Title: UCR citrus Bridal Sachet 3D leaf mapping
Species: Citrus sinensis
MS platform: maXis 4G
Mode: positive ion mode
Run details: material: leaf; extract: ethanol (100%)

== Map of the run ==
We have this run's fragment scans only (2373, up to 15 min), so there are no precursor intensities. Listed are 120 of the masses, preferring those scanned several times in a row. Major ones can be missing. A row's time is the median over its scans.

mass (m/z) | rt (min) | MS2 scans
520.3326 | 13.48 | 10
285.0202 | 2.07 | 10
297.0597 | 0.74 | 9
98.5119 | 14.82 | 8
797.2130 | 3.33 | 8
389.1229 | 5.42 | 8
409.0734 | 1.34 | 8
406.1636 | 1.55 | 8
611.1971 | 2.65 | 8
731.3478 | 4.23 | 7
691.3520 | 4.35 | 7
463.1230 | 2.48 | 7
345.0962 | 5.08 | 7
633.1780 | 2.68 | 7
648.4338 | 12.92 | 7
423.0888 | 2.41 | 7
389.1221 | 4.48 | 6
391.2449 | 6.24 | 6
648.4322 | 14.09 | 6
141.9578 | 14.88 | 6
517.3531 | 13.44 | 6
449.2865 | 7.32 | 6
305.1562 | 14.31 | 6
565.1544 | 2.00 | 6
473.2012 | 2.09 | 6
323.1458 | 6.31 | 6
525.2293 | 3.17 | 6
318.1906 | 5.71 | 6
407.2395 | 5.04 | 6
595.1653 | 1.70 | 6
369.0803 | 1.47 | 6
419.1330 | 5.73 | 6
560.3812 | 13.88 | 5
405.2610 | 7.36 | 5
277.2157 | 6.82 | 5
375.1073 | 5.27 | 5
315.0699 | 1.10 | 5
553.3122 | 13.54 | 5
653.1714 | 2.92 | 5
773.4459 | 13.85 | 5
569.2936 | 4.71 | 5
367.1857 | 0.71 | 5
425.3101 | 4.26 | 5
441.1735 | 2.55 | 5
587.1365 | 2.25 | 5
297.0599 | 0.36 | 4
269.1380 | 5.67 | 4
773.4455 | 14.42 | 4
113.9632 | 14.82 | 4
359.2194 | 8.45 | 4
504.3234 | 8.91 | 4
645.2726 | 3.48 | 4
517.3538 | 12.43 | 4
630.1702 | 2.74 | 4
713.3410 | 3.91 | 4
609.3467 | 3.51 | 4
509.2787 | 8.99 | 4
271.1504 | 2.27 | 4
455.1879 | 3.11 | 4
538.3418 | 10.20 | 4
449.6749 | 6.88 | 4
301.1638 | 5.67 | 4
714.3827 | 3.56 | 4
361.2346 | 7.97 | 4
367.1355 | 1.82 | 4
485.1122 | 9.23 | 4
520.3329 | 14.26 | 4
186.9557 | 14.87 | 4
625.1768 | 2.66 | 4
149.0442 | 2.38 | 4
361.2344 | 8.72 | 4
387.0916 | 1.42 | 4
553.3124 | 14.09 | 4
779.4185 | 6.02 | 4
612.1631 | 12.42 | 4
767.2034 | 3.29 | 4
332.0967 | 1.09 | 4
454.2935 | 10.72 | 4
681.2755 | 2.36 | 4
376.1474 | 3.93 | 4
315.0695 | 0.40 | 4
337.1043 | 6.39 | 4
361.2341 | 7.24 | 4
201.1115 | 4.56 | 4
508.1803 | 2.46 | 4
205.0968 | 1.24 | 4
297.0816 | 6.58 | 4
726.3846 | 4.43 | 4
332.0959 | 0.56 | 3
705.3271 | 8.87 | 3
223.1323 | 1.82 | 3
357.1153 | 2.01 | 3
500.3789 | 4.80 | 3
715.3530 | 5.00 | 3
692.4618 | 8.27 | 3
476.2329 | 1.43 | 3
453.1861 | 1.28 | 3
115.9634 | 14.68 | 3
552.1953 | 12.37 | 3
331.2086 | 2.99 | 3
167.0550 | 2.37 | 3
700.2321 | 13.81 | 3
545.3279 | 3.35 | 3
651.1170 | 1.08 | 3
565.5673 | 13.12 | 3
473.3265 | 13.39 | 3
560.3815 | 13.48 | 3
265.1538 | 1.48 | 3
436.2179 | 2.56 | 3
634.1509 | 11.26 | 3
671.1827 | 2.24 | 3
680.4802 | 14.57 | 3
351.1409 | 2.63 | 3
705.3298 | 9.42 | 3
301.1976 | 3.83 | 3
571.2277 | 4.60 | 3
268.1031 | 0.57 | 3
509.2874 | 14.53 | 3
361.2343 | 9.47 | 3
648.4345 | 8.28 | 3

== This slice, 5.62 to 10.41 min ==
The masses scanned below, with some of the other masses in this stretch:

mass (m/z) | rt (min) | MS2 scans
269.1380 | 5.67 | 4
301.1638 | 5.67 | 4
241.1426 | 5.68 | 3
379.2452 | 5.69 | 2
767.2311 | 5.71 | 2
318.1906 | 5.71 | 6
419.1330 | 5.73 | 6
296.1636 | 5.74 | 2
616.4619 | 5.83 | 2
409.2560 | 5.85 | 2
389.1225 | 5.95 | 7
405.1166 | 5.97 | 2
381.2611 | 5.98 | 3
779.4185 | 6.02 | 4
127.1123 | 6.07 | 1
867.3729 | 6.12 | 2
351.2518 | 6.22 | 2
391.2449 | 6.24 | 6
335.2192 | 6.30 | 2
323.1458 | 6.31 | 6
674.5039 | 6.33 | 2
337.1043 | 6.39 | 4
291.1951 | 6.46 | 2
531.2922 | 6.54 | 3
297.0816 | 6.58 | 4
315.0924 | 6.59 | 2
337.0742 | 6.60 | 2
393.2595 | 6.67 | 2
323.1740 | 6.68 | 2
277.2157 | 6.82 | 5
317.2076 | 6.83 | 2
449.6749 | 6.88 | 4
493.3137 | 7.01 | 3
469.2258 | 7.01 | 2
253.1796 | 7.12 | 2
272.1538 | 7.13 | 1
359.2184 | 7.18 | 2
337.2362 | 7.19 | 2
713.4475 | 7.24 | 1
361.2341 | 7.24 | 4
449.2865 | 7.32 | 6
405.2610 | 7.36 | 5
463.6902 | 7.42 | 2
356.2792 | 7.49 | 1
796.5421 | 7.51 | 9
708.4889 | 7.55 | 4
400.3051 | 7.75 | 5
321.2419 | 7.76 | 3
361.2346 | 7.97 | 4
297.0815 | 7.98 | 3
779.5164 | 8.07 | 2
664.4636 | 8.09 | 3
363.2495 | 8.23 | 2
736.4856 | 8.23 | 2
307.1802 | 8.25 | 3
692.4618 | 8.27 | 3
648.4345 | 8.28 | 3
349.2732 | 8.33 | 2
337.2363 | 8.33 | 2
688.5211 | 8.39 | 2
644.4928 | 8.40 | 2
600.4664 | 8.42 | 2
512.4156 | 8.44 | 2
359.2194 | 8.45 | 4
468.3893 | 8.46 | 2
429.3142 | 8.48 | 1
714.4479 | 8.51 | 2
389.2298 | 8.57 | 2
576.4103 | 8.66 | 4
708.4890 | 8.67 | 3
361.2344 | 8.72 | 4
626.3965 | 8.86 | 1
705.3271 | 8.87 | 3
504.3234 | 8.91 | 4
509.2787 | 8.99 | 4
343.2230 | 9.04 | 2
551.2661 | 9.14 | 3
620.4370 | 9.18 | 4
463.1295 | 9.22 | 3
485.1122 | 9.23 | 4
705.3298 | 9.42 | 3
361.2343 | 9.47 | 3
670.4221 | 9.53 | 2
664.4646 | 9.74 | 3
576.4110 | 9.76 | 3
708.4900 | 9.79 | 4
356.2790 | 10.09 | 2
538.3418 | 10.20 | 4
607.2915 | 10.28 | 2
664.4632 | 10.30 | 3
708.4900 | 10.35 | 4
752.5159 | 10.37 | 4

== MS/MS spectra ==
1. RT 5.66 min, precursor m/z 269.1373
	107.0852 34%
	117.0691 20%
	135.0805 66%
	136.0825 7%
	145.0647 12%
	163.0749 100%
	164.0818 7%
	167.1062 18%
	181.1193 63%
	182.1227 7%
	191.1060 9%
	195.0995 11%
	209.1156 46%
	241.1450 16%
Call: The ion is C14H21O5+. (p = 1.00).
Fragment ions:
107.0852 C8H11+
117.0691 C9H9+
135.0805 C9H11O+
145.0647 C10H9O+
163.0749 C10H11O2+
167.1062 C10H15O2+
191.1060 C12H15O2+ (C2H6O3 lost)
195.0995 C11H15O3+ (C3H6O2 lost)
209.1156 C12H17O3+ (C2H4O2 lost)

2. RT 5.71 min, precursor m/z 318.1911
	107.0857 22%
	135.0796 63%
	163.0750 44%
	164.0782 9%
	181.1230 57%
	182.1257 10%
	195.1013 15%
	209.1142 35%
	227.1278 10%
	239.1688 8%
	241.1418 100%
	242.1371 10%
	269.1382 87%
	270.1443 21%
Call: C15H28NO6+; most likely C15H24O6 as [M+NH4]+. No structure assigned. (p = 0.93).
Fragment ions:
107.0857 C8H11+
135.0796 C9H11O+
163.0750 C10H11O2+
181.1230 C11H17O2+
227.1278 C12H19O4+ (C3H9NO2 lost)
241.1418 C13H21O4+ (C2H7NO2 lost)
242.1371 C12H20NO4+ (C3H8O2 lost)
269.1382 C14H21O5+

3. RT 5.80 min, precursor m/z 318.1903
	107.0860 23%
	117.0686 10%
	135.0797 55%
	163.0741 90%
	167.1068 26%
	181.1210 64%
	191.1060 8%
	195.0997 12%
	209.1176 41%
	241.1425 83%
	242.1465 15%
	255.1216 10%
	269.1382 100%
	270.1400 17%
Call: C15H28NO6+; most likely C15H24O6 as [M+NH4]+. No structure assigned. (p = 0.96).
Fragment ions:
107.0860 C8H11+
117.0686 C9H9+
135.0797 C9H11O+
163.0741 C10H11O2+
167.1068 C10H15O2+
181.1210 C11H17O2+
191.1060 C12H15O2+
209.1176 C12H17O3+
241.1425 C13H21O4+ (C2H7NO2 lost)
255.1216 C13H19O5+
269.1382 C14H21O5+

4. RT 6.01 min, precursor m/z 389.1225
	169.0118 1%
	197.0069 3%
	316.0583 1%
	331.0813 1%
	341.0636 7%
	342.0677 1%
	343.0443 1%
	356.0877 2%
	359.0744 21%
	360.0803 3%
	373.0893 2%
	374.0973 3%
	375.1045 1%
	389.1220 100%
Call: Putatively 5-Demethylnobiletin (C20H20O8, [M+H]+): O(C)c1ccc(-c2cc(=O)c3c(O)c(OC)c(OC)c(OC)c3o2)cc1OC.
Fragment ions:
169.0118 C7H5O5+
197.0069 C8H5O6+
331.0813 C17H15O7+ (C3H6O lost)
341.0636 C18H13O7+
359.0744 C18H15O8+ (C2H6 lost)
373.0893 C19H17O8+ (CH4 lost)
389.1220 precursor

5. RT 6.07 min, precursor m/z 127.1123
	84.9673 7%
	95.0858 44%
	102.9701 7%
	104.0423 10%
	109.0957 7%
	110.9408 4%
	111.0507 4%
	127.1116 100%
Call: Best ion formula, uncertain: C8H15O+. (p = 0.68).
Ranked candidates for C8H14O [M+H]+:
4-methoxy-1,2-dimethylcyclopentene, COC1CC(C)=C(C)C1, p=14%
something else, p=86%
Fragment ions:
95.0858 C7H11+ (CH4O lost)
127.1116 precursor

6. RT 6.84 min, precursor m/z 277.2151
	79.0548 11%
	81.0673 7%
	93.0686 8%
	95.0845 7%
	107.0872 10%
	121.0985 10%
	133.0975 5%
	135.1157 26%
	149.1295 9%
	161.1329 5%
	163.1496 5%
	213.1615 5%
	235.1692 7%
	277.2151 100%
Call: The ion is C18H29O2+. (p = 1.00).
Fragment ions:
79.0548 C6H7+
93.0686 C7H9+
95.0845 C7H11+
135.1157 C10H15+
161.1329 C12H17+
213.1615 C16H21+
235.1692 C15H23O2+ (C3H6 lost)
277.2151 precursor

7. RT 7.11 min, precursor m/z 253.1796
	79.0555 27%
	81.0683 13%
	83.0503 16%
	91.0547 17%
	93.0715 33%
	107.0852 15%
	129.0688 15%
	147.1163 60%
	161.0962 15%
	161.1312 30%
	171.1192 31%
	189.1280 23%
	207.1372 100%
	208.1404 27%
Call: The ion is C15H25O3+. (p = 1.00).
Fragment ions:
79.0555 C6H7+
81.0683 C6H9+
83.0503 C5H7O+
91.0547 C7H7+
107.0852 C8H11+
129.0688 C10H9+
147.1163 C11H15+
161.1312 C12H17+ (C3H8O3 lost)
189.1280 C13H17O+
207.1372 C13H19O2+ (C2H6O lost)

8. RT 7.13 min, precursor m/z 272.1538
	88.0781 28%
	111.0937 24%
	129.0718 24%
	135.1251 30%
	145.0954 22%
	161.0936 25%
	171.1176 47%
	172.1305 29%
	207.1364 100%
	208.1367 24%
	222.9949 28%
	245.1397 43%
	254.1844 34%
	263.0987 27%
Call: Losses from the precursor: CH2O2 + H2O to 208.1367. Low-mass fragments fit 145.0954 C6H13N2O2+.

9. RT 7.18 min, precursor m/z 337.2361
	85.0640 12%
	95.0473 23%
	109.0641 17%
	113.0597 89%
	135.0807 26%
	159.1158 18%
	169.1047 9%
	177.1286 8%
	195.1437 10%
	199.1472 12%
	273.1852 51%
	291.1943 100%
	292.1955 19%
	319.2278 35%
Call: The ion is C20H33O4+. (p = 0.96). Likely class: Fatty Acyls.
Fragment ions:
85.0640 C5H9O+
95.0473 C6H7O+
109.0641 C7H9O+
113.0597 C6H9O2+
135.0807 C9H11O+
159.1158 C12H15+
273.1852 C18H25O2+
291.1943 C18H27O3+ (C2H6O lost)
319.2278 C20H31O3+ (H2O lost)

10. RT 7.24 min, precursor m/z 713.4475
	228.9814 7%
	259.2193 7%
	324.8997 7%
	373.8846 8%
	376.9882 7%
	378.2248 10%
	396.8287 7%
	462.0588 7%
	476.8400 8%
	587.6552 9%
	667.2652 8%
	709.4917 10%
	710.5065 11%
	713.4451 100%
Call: Best ion formula, uncertain: C36H66NaO12+. This ion alone may not settle the call.

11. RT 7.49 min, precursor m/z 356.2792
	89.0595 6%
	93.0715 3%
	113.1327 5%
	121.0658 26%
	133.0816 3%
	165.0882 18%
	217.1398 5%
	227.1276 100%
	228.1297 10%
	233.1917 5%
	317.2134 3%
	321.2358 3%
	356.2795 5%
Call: C20H38NO4+; most likely C20H34O4 as [M+NH4]+. No structure assigned. (p = 0.96). Likely class: Benzene and substituted derivatives.
Ranked candidates for C20H34O4 [M+NH4]+:
CC(C)(C)CC(C)(C)c1ccc(OCCOCCOCCO)cc1, p=55%
something else, p=45%
Fragment ions:
113.1327 C8H17+
121.0658 C8H9O+
227.1276 C12H19O4+
356.2795 precursor

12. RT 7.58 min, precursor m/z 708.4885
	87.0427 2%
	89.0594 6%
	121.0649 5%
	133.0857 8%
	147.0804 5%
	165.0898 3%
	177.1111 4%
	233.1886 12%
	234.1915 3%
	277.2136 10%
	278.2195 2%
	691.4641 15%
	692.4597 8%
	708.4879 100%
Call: The ion is C36H70NO12+. (p = 0.98).
Fragment ions:
87.0427 C4H7O2+
89.0594 C4H9O2+
121.0649 C8H9O+
133.0857 C6H13O3+
147.0804 C10H11O+
165.0898 C10H13O2+
177.1111 C8H17O4+
233.1886 C16H25O+
277.2136 C18H29O2+
691.4641 C36H67O12+ (NH3 lost)
692.4597 C35H66NO12+ (CH4 lost)
708.4879 precursor

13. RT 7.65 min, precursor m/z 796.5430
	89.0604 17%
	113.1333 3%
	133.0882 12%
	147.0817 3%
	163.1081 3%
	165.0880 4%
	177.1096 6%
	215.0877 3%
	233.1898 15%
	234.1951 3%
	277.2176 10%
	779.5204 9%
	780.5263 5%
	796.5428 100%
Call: The ion is C40H78NO14+. (p = 0.96).
Fragment ions:
89.0604 C4H9O2+
113.1333 C8H17+
233.1898 C16H25O+
277.2176 C18H29O2+
796.5428 precursor

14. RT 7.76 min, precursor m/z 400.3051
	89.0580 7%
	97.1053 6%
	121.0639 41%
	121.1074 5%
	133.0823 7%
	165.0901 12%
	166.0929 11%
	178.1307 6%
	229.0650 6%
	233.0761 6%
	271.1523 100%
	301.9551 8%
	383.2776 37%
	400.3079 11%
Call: The ion is C22H42NO5+. (p = 0.97).
Fragment ions:
121.0639 C8H9O+
165.0901 C10H13O2+
271.1523 C14H23O5+
383.2776 C22H39O5+ (NH3 lost)
400.3079 precursor

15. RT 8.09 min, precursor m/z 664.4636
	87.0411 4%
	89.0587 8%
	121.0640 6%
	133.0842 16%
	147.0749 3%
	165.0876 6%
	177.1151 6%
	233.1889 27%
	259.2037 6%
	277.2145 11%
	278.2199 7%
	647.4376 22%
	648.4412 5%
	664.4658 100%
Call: The ion is C34H66NO11+. (p = 0.99). Likely class: Benzene and substituted derivatives.
Fragment ions:
89.0587 C4H9O2+
121.0640 C8H9O+
133.0842 C6H13O3+
233.1889 C16H25O+
259.2037 C18H27O+
277.2145 C18H29O2+
647.4376 C34H63O11+ (NH3 lost)
664.4658 precursor

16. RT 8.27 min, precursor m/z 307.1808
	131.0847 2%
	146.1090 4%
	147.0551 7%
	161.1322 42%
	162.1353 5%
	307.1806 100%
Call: C20H22N2O, seen as [M+H]+. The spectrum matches Fenazaquin, CC(C)(C)c1ccc(CCOc2ncnc3ccccc23)cc1 (MSI level 2). Compound class: Organoheterocyclic compounds > Diazanaphthalenes.
Fragment ions:
131.0847 C10H11+
147.0551 C8H7N2O+
161.1322 C12H17+
307.1806 precursor

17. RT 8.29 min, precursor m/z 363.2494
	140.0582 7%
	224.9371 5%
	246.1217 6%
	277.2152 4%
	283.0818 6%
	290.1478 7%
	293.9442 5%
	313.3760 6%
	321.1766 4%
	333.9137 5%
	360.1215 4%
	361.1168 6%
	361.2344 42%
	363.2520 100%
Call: Best ion formula, uncertain: C20H36NaO4+. A better scan would help confirm this.

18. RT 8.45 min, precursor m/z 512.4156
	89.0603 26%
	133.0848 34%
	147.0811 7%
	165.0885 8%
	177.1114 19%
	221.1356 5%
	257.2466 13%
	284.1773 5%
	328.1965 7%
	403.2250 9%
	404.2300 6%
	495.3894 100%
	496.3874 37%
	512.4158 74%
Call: The ion is C26H58NO8+. (p = 0.99). Likely class: Organooxygen compounds.
Fragment ions:
89.0603 C4H9O2+
133.0848 C6H13O3+
147.0811 C10H11O+
177.1114 C8H17O4+
221.1356 C10H21O5+
257.2466 C16H33O2+
328.1965 C13H30NO8+
495.3894 C26H55O8+ (NH3 lost)
496.3874 C25H54NO8+ (CH4 lost)
512.4158 precursor

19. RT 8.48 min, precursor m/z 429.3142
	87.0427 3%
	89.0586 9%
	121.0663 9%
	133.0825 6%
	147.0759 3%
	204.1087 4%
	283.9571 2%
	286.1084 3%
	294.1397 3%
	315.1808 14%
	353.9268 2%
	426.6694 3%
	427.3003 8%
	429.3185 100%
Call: The ion is C22H46NaO6+. This ion alone may not settle the call.

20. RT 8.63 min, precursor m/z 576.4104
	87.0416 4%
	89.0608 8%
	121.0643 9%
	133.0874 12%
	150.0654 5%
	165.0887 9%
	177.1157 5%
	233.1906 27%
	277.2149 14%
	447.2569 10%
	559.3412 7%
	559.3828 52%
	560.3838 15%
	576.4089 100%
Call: The ion is C30H58NO9+. (p = 1.00). Likely class: Benzene and substituted derivatives.
Fragment ions:
89.0608 C4H9O2+
121.0643 C8H9O+
233.1906 C16H25O+
277.2149 C18H29O2+
447.2569 C22H39O9+
559.3828 C30H55O9+ (NH3 lost)
576.4089 precursor

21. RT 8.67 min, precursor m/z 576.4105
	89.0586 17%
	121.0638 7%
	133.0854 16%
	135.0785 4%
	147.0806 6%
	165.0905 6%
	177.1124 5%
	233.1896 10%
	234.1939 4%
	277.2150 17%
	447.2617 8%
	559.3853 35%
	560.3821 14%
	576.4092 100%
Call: The ion is C30H58NO9+. (p = 0.99). Likely class: Benzene and substituted derivatives.
Fragment ions:
89.0586 C4H9O2+
121.0638 C8H9O+
133.0854 C6H13O3+
135.0785 C9H11O+
147.0806 C10H11O+
165.0905 C10H13O2+
177.1124 C8H17O4+
233.1896 C16H25O+
277.2150 C18H29O2+
559.3853 C30H55O9+ (NH3 lost)
560.3821 C29H54NO9+ (CH4 lost)
576.4092 precursor

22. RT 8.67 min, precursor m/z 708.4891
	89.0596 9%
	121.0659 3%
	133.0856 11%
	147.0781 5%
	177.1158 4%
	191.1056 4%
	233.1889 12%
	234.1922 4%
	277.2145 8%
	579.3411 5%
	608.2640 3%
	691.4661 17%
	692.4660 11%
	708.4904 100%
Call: The ion is C36H70NO12+. (p = 0.98).
Fragment ions:
89.0596 C4H9O2+
133.0856 C6H13O3+
191.1056 C12H15O2+
233.1889 C16H25O+
277.2145 C18H29O2+
691.4661 C36H67O12+ (NH3 lost)
708.4904 precursor

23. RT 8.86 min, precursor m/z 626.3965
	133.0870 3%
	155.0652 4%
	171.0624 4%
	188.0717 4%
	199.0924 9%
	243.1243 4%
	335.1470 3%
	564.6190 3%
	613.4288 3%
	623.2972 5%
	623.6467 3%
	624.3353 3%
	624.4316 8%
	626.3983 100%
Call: Unassigned.

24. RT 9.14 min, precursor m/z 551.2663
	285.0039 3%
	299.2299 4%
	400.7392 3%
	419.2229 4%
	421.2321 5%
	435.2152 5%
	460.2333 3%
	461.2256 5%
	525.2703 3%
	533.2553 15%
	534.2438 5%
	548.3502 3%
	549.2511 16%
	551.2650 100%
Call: Level 4: C21H39ClN8O7 | [M+H]+.
Fragment ions:
460.2333 C20H35ClN5O5+ (CH5N3O2 lost)
533.2553 C21H38ClN8O6+ (H2O lost)
534.2438 C21H37ClN7O7+ (NH3 lost)
551.2650 precursor

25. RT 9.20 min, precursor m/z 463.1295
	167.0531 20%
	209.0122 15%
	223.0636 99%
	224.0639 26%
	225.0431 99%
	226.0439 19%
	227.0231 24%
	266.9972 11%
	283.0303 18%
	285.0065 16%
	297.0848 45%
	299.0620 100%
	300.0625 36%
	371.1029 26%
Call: Reads as siloxane background ion. (p = 0.92)

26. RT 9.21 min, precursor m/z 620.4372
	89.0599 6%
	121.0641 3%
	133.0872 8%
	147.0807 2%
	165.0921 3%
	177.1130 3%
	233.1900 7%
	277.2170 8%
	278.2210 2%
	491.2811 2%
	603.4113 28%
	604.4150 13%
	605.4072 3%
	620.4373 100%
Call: The ion is C32H62NO10+. (p = 0.99).
Fragment ions:
89.0599 C4H9O2+
121.0641 C8H9O+
147.0807 C10H11O+
177.1130 C8H17O4+
233.1900 C16H25O+
277.2170 C18H29O2+
491.2811 C24H43O10+
603.4113 C32H59O10+ (NH3 lost)
620.4373 precursor

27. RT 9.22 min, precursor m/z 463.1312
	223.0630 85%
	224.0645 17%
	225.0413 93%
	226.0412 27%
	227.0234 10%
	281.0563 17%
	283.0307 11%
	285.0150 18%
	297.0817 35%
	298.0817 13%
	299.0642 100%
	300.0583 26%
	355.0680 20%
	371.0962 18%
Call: Reads as siloxane background ion. (p = 0.92)

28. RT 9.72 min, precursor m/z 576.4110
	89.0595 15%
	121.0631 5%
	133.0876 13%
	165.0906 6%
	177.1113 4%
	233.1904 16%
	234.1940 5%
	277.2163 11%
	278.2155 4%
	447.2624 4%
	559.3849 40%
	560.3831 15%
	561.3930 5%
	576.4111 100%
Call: The ion is C30H58NO9+. (p = 1.00). Likely class: Benzene and substituted derivatives.
Fragment ions:
89.0595 C4H9O2+
121.0631 C8H9O+
165.0906 C10H13O2+
177.1113 C8H17O4+
233.1904 C16H25O+
277.2163 C18H29O2+
559.3849 C30H55O9+ (NH3 lost)
576.4111 precursor

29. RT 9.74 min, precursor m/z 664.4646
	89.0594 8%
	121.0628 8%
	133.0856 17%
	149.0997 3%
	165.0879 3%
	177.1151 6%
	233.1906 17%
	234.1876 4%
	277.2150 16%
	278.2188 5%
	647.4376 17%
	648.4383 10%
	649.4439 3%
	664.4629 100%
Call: The ion is C34H66NO11+. (p = 0.99). Likely class: Benzene and substituted derivatives.
Fragment ions:
89.0594 C4H9O2+
121.0628 C8H9O+
133.0856 C6H13O3+
233.1906 C16H25O+
277.2150 C18H29O2+
647.4376 C34H63O11+ (NH3 lost)
664.4629 precursor

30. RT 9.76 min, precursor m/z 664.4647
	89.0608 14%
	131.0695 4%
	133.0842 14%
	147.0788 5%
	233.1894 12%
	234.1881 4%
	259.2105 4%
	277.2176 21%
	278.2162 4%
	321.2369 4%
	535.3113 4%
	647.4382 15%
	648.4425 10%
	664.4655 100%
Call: C34H66NO11+; most likely C34H62O11 as [M+NH4]+. No structure assigned. (p = 0.94). Likely class: Benzene and substituted derivatives.
Ranked candidates for C34H62O11 [M+NH4]+:
Oxtoxynol-10, CC(C)(C)CC(C)(C)c1ccc(OCCOCCOCCOCCOCCOCCOCCOCCOCCOCCO)cc1, p=57%
CCCCCCCCc1ccc(OCCOCCOCCOCCOCCOCCOCCOCCOCCOCCO)cc1, p=6%
CCCCCC(C)(C)c1ccc(OCCOCCOCCOCCOCCOCCOCCOCCOCCOCCO)cc1, p=4%
CC(C)(C)c1ccc(OCCOCCOCCOCCOCCOCCOCCOCCOCCOCCO)c(C(C)(C)C)c1, p=3%
something else, p=30%
Fragment ions:
89.0608 C4H9O2+
131.0695 C6H11O3+
133.0842 C6H13O3+
147.0788 C10H11O+
233.1894 C16H25O+
277.2176 C18H29O2+
535.3113 C26H47O11+
647.4382 C34H63O11+ (NH3 lost)
664.4655 precursor

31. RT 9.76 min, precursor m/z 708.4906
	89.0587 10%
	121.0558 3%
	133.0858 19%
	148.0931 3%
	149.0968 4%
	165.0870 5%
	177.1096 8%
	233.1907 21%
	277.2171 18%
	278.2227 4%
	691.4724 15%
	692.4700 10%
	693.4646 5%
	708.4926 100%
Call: The ion is C36H70NO12+. (p = 0.98).
Fragment ions:
89.0587 C4H9O2+
133.0858 C6H13O3+
149.0968 C10H13O+
233.1907 C16H25O+
277.2171 C18H29O2+
708.4926 precursor

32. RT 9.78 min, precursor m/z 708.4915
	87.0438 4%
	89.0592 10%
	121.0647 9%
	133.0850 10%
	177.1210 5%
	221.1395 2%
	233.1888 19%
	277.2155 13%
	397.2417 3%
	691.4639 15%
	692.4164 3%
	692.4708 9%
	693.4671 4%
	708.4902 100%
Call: C36H70NO12+; most likely C36H66O12 as [M+NH4]+. No structure assigned. (p = 0.92).
Ranked candidates for C36H66O12 [M+NH4]+:
Octoxynol-11, CC(C)(C)CC(C)(C)c1ccc(OCCOCCOCCOCCOCCOCCOCCOCCOCCOCCOCCO)cc1, p=51%
CCCCCCCCc1ccc(OCCOCCOCCOCCOCCOCCOCCOCCOCCOCCOCCO)cc1, p=11%
something else, p=38%
Fragment ions:
87.0438 C4H7O2+
89.0592 C4H9O2+
121.0647 C8H9O+
133.0850 C6H13O3+
233.1888 C16H25O+
277.2155 C18H29O2+
397.2417 C18H37O9+
691.4639 C36H67O12+ (NH3 lost)
708.4902 precursor

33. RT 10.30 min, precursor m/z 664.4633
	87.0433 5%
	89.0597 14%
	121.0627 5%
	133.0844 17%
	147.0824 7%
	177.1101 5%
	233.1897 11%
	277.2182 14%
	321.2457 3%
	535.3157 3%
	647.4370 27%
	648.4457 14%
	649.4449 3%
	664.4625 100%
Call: C34H66NO11+; most likely C34H62O11 as [M+NH4]+. No structure assigned. (p = 0.95).
Ranked candidates for C34H62O11 [M+NH4]+:
Oxtoxynol-10, CC(C)(C)CC(C)(C)c1ccc(OCCOCCOCCOCCOCCOCCOCCOCCOCCOCCO)cc1, p=58%
CCCCCCCCc1ccc(OCCOCCOCCOCCOCCOCCOCCOCCOCCOCCO)cc1, p=6%
CCCCCC(C)(C)c1ccc(OCCOCCOCCOCCOCCOCCOCCOCCOCCOCCO)cc1, p=4%
CC(C)(C)c1ccc(OCCOCCOCCOCCOCCOCCOCCOCCOCCOCCO)c(C(C)(C)C)c1, p=3%
something else, p=29%
Fragment ions:
87.0433 C4H7O2+
89.0597 C4H9O2+
133.0844 C6H13O3+
177.1101 C8H17O4+
233.1897 C16H25O+
647.4370 C34H63O11+ (NH3 lost)
664.4625 precursor

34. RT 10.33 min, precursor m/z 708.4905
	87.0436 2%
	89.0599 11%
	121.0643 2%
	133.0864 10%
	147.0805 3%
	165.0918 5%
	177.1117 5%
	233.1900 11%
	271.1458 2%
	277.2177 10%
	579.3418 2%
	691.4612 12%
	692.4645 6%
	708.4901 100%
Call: C36H70NO12+; most likely C36H66O12 as [M+NH4]+. No structure assigned. (p = 0.94).
Ranked candidates for C36H66O12 [M+NH4]+:
Octoxynol-11, CC(C)(C)CC(C)(C)c1ccc(OCCOCCOCCOCCOCCOCCOCCOCCOCCOCCOCCO)cc1, p=51%
CCCCCCCCc1ccc(OCCOCCOCCOCCOCCOCCOCCOCCOCCOCCOCCO)cc1, p=11%
something else, p=38%
Fragment ions:
87.0436 C4H7O2+
89.0599 C4H9O2+
121.0643 C8H9O+
133.0864 C6H13O3+
147.0805 C10H11O+
165.0918 C10H13O2+
177.1117 C8H17O4+
233.1900 C16H25O+
271.1458 C21H19+
277.2177 C18H29O2+
691.4612 C36H67O12+ (NH3 lost)
708.4901 precursor

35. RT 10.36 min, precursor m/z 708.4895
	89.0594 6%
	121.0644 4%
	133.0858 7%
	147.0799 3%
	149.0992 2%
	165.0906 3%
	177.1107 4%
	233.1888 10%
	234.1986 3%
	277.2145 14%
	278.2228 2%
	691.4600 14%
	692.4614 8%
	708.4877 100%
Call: The ion is C36H70NO12+. (p = 0.98).
Fragment ions:
89.0594 C4H9O2+
121.0644 C8H9O+
133.0858 C6H13O3+
147.0799 C10H11O+
165.0906 C10H13O2+
177.1107 C8H17O4+
233.1888 C16H25O+
277.2145 C18H29O2+
691.4600 C36H67O12+ (NH3 lost)
692.4614 C35H66NO12+ (CH4 lost)
708.4877 precursor

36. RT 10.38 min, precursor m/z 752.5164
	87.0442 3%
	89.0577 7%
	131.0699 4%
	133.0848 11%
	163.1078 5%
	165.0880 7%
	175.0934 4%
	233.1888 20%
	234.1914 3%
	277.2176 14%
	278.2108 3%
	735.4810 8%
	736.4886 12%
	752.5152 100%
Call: The ion is C38H74NO13+. (p = 0.99).
Fragment ions:
87.0442 C4H7O2+
131.0699 C6H11O3+
133.0848 C6H13O3+
233.1888 C16H25O+
277.2176 C18H29O2+
278.2108 C17H28NO2+
735.4810 C38H71O13+ (NH3 lost)
736.4886 C37H70NO13+ (CH4 lost)
752.5152 precursor

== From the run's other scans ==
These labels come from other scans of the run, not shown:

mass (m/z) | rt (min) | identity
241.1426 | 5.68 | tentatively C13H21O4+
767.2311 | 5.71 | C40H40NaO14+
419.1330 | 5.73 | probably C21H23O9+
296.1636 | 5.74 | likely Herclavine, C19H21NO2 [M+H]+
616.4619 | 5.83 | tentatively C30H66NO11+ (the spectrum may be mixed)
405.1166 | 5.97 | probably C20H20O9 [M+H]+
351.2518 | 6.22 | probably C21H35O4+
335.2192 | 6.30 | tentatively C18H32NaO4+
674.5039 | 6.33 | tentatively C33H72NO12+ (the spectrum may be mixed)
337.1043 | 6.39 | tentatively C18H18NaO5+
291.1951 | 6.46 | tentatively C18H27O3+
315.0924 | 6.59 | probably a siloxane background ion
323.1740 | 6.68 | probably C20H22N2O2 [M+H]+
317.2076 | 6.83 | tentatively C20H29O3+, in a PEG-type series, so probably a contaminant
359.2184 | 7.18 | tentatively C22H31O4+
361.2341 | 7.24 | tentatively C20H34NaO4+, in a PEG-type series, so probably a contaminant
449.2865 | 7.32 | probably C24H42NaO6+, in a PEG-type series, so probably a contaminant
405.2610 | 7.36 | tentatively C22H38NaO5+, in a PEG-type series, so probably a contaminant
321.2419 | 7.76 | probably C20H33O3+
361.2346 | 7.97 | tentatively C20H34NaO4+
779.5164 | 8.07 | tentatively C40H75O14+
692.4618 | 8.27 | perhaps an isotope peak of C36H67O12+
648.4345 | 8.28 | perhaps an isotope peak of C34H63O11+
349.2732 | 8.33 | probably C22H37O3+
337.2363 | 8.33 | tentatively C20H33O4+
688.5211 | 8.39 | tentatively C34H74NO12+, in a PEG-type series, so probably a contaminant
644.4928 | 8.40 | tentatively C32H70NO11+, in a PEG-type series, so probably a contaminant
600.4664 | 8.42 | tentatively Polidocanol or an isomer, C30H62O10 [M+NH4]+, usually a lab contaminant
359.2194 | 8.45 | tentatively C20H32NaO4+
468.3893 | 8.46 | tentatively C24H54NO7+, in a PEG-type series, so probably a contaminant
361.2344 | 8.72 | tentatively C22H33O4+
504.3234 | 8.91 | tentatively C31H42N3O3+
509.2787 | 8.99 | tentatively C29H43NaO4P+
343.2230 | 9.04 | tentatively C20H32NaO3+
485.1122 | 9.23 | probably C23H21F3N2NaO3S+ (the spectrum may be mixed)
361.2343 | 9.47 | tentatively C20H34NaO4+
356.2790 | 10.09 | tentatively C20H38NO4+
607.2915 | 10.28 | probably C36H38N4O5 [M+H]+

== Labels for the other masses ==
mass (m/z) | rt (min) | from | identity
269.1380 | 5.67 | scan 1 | C14H21O5+
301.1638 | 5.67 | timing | probably [M+H]+ of the molecule that gives 318.1906 (C15H24O6)
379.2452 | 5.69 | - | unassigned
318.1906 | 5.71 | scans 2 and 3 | probably C15H24O6 [M+NH4]+
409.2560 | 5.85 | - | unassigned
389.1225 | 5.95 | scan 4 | putatively 5-Demethylnobiletin, C20H20O8 [M+H]+
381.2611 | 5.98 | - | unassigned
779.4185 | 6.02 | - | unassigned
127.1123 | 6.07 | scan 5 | tentatively C8H15O+
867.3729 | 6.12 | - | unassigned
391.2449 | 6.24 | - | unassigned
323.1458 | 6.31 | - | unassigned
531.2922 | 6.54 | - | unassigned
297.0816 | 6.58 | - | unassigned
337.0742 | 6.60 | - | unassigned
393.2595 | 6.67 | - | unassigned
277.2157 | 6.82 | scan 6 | C18H29O2+
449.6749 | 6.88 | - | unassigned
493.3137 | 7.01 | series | probably an ethoxylated polymer, in a series with steps of C2H4O
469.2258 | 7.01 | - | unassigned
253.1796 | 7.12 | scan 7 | C15H25O3+
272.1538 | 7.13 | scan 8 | unassigned
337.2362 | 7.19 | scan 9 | C20H33O4+
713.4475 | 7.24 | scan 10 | tentatively C36H66NaO12+
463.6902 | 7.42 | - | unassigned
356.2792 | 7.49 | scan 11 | probably C20H34O4 [M+NH4]+
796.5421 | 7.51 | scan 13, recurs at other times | C40H78NO14+ (perhaps background, or a peak's tail)
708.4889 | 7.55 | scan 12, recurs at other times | C36H70NO12+ (perhaps background, or a peak's tail)
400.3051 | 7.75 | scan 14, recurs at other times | C22H42NO5+ (perhaps background, or a peak's tail)
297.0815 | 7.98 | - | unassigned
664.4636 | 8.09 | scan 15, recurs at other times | C34H66NO11+ (perhaps background, or a peak's tail)
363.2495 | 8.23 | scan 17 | tentatively C20H36NaO4+
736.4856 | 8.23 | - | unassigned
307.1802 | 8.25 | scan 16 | putatively Fenazaquin, C20H22N2O [M+H]+
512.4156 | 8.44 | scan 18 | C26H58NO8+, in a PEG-type series, so probably a contaminant
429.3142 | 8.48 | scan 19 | probably C22H46NaO6+
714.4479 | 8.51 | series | probably an ethoxylated polymer, in a series with steps of C2H4O
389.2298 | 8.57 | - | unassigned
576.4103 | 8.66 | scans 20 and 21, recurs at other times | C30H58NO9+ (perhaps background, or a peak's tail)
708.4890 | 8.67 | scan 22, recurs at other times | C36H70NO12+ (perhaps background, or a peak's tail)
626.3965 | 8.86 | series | probably an ethoxylated polymer, in a series with steps of C2H4O
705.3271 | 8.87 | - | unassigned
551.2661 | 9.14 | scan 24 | probably C21H39ClN8O7 [M+H]+
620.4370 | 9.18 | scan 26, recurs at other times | C32H62NO10+ (perhaps background, or a peak's tail)
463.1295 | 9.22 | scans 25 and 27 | probably a siloxane background ion
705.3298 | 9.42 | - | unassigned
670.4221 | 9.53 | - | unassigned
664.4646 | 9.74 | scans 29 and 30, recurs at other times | probably C34H62O11 [M+NH4]+ (perhaps background, or a peak's tail)
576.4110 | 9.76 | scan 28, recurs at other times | C30H58NO9+ (perhaps background, or a peak's tail)
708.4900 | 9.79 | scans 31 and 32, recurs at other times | probably C36H66O12 [M+NH4]+ (perhaps background, or a peak's tail)
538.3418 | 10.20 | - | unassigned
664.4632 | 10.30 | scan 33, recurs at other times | probably C34H62O11 [M+NH4]+ (perhaps background, or a peak's tail)
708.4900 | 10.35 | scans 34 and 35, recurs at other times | probably C36H66O12 [M+NH4]+ (perhaps background, or a peak's tail)
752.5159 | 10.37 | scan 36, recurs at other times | C38H74NO13+ (perhaps background, or a peak's tail)

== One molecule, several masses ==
- At 5.71 min, 2 masses probably come from one molecule, C15H24O6: 318.1906 [M+NH4]+ and 301.1638 [M+H]+.